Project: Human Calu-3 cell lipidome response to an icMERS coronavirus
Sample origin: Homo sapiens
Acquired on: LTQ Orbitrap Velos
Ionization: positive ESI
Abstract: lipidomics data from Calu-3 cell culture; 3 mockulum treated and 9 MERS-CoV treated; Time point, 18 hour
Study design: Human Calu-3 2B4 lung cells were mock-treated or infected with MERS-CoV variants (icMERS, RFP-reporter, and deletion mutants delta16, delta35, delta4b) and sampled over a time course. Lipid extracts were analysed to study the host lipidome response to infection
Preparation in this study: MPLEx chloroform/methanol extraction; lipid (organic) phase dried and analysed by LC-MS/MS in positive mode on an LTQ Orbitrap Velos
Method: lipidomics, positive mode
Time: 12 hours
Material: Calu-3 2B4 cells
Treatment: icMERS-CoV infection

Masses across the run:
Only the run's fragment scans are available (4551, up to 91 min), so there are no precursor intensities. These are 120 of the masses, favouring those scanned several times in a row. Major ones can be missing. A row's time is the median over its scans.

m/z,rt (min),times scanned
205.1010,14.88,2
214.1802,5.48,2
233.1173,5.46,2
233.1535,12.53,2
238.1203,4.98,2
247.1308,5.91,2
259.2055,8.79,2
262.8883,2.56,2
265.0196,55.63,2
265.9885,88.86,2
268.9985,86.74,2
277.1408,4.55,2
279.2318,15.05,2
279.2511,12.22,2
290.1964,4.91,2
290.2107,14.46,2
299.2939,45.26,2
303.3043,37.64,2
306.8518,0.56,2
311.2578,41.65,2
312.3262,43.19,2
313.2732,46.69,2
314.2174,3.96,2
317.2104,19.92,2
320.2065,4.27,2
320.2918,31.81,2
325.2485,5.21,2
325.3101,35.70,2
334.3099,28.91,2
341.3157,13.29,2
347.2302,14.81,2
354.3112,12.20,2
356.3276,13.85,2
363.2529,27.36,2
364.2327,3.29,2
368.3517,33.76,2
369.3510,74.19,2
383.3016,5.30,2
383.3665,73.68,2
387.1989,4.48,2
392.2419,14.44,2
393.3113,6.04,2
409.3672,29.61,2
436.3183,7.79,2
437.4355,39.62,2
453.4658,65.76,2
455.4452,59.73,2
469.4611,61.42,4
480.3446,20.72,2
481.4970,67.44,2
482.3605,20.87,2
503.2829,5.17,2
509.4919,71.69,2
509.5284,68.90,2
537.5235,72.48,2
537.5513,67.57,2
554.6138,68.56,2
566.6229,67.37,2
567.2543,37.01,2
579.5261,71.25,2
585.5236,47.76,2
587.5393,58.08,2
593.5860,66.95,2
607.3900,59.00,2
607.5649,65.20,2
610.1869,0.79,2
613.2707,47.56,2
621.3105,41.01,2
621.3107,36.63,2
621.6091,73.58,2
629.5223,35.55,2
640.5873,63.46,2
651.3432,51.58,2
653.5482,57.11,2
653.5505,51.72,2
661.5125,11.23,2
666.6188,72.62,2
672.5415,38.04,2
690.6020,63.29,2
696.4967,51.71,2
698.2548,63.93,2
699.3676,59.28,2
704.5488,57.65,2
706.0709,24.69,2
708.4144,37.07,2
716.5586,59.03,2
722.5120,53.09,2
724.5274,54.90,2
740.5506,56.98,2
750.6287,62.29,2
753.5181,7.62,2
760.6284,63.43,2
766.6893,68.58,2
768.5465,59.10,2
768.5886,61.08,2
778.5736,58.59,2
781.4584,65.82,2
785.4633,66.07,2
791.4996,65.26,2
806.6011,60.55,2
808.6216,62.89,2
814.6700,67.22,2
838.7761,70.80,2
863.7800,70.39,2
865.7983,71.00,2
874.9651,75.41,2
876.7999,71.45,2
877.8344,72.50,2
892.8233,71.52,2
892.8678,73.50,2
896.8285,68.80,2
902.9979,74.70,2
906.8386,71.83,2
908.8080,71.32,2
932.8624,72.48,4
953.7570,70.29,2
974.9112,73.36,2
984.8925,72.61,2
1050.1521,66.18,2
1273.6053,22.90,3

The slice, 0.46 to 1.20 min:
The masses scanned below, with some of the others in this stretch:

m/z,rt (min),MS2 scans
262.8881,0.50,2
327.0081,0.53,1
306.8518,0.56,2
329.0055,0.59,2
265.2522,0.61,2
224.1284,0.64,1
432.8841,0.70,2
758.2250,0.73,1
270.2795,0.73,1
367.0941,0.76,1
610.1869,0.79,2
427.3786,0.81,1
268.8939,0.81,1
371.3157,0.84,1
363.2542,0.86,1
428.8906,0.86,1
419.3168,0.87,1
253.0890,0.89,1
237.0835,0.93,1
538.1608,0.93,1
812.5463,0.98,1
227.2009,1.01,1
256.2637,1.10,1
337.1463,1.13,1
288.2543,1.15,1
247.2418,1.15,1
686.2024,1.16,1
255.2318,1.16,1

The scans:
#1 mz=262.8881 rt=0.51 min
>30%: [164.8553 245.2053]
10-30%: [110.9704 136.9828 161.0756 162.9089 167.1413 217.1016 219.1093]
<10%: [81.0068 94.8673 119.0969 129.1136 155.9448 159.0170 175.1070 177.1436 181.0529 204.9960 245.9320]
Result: Likely inorganic or metal-containing ion. A better scan would help confirm this.

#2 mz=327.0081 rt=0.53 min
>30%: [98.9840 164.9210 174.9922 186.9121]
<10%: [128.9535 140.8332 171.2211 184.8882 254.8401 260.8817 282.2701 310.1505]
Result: Tentative composition C9H19Cl3O4P+. Likely class: Organic phosphoric acids and derivatives.
Candidates for C9H18Cl3O4P [M+H]+, with the chance of each:
- 0.20 Tris(1-chloro-2-propyl)phosphate, CC(CCl)OP(=O)(OC(C)CCl)OC(C)CCl
- 0.80 something else

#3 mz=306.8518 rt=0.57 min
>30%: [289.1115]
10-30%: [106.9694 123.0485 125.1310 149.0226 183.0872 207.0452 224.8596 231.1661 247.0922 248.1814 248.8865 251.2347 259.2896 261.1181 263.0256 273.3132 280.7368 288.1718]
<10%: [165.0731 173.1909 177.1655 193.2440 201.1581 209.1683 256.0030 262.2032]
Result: Likely inorganic or metal-containing ion. A better scan would help confirm this.

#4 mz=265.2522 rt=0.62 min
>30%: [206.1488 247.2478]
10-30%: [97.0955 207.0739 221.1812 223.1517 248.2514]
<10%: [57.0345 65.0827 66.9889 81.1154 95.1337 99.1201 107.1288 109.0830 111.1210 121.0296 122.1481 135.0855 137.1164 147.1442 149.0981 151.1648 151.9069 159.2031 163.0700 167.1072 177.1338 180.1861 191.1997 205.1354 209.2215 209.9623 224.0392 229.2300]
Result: The ion is C18H33O+. A better scan would help confirm this. Some main peaks are unassigned, so the spectrum may be mixed.

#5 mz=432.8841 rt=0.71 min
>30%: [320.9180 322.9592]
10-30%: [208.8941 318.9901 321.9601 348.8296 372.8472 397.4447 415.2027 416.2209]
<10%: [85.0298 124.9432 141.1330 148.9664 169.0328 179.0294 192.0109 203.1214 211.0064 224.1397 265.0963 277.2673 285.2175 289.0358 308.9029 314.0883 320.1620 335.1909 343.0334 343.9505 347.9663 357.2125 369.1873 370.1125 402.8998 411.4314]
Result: Likely inorganic or metal-containing ion. A better scan would help confirm this.

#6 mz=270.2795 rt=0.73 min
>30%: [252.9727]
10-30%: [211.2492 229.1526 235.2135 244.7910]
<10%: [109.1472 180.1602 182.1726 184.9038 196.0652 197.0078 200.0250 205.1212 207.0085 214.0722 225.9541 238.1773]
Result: Tentative composition C17H36NO+. A better scan would help confirm this. Some main peaks are unassigned, so the spectrum may be mixed.

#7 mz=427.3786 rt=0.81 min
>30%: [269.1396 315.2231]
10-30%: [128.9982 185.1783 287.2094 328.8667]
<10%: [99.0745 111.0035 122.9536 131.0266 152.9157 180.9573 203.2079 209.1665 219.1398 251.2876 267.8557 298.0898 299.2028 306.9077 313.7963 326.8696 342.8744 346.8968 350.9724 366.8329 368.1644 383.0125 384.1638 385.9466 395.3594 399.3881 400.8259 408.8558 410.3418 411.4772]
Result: Tentative composition C26H51O4+. A better scan would help confirm this. Some main peaks are unassigned, so the spectrum may be mixed.

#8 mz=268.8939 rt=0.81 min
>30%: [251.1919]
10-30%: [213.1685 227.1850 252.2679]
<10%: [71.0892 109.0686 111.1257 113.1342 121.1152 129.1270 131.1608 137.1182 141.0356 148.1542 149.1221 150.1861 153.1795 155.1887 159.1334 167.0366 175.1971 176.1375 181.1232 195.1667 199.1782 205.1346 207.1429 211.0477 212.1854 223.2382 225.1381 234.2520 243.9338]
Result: Likely inorganic or metal-containing ion. A better scan would help confirm this.

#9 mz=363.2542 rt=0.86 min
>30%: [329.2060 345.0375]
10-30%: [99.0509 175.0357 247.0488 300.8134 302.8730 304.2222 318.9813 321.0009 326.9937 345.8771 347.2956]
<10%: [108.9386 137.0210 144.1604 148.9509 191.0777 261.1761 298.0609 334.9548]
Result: Tentative composition C22H35O4+. A better scan would help confirm this. Some main peaks are unassigned, so the spectrum may be mixed.

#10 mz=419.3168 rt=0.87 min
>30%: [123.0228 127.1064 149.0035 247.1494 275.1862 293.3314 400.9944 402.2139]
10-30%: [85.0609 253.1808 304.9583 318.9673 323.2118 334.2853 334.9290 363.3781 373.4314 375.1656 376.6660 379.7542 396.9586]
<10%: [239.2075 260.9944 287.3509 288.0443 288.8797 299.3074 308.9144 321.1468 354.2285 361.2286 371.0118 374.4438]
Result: Tentative composition C26H43O4+. A better scan would help confirm this. Some main peaks are unassigned, so the spectrum may be mixed.

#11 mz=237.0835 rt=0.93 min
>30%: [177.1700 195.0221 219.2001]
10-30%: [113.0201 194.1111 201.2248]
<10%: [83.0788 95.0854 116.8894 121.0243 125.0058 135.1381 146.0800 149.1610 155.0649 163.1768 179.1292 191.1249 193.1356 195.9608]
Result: Likely inorganic or metal-containing ion. A better scan would help confirm this.

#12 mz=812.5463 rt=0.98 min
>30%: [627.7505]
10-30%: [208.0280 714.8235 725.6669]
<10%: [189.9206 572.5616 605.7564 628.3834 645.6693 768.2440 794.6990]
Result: Tentative composition C44H79NO10P+. A better scan would help confirm this. Some main peaks are unassigned, so the spectrum may be mixed.

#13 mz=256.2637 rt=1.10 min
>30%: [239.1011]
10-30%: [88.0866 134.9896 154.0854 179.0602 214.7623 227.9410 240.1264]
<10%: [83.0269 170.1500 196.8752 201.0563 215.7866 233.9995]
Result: Tentative composition C16H34NO+. A better scan would help confirm this. Some main peaks are unassigned, so the spectrum may be mixed.

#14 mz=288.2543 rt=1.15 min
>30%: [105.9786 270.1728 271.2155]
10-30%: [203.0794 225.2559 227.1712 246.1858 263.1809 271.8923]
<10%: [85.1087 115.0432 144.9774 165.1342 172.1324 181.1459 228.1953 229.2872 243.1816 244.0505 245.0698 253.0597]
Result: Tentative composition C16H34NO3+. A better scan would help confirm this. Some main peaks are unassigned, so the spectrum may be mixed.

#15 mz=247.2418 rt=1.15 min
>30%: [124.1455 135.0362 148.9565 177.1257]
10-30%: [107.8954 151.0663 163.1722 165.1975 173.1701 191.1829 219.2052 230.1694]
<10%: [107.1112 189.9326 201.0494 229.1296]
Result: Tentative composition C18H31+. This ion alone may not settle the call. Some main peaks are unassigned, so the spectrum may be mixed.

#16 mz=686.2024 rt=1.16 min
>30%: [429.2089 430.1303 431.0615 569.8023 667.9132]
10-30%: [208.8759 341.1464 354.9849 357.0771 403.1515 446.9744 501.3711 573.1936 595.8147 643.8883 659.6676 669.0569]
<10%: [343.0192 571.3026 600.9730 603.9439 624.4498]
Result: Likely siloxane background ion. A better scan would help confirm this.

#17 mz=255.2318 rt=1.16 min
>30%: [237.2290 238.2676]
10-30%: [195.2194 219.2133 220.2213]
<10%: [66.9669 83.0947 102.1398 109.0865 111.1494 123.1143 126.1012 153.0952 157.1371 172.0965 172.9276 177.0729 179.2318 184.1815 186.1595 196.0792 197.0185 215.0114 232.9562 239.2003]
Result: Tentative composition C16H31O2+. The call may need more than this one scan. Some main peaks are unassigned, so the spectrum may be mixed.

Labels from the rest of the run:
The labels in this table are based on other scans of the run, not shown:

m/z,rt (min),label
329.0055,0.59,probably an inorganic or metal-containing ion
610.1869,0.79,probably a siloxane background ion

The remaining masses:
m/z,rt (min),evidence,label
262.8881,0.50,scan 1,probably an inorganic or metal-containing ion
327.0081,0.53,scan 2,tentatively C9H19Cl3O4P+
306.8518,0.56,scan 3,probably an inorganic or metal-containing ion
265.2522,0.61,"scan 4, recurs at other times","probably C18H33O+ (the spectrum may be mixed) (perhaps background, or a peak's tail)"
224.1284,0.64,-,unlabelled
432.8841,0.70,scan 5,probably an inorganic or metal-containing ion
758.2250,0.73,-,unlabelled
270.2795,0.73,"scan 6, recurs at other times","tentatively C17H36NO+ (the spectrum may be mixed) (perhaps background, or a peak's tail)"
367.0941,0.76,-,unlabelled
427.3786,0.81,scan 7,tentatively C26H51O4+ (the spectrum may be mixed)
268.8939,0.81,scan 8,probably an inorganic or metal-containing ion
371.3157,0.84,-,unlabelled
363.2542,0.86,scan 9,tentatively C22H35O4+ (the spectrum may be mixed)
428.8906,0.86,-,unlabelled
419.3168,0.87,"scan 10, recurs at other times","tentatively C26H43O4+ (the spectrum may be mixed) (perhaps background, or a peak's tail)"
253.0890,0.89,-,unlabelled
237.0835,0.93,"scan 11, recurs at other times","probably an inorganic or metal-containing ion (perhaps background, or a peak's tail)"
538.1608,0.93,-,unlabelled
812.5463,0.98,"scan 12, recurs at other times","tentatively C44H79NO10P+ (the spectrum may be mixed) (perhaps background, or a peak's tail)"
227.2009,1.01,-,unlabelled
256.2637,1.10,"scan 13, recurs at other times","tentatively C16H34NO+ (the spectrum may be mixed) (perhaps background, or a peak's tail)"
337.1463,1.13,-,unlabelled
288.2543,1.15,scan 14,tentatively C16H34NO3+ (the spectrum may be mixed)
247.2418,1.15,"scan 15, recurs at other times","tentatively C18H31+ (the spectrum may be mixed) (perhaps background, or a peak's tail)"
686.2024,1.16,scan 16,probably a siloxane background ion
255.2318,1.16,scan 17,tentatively C16H31O2+ (the spectrum may be mixed)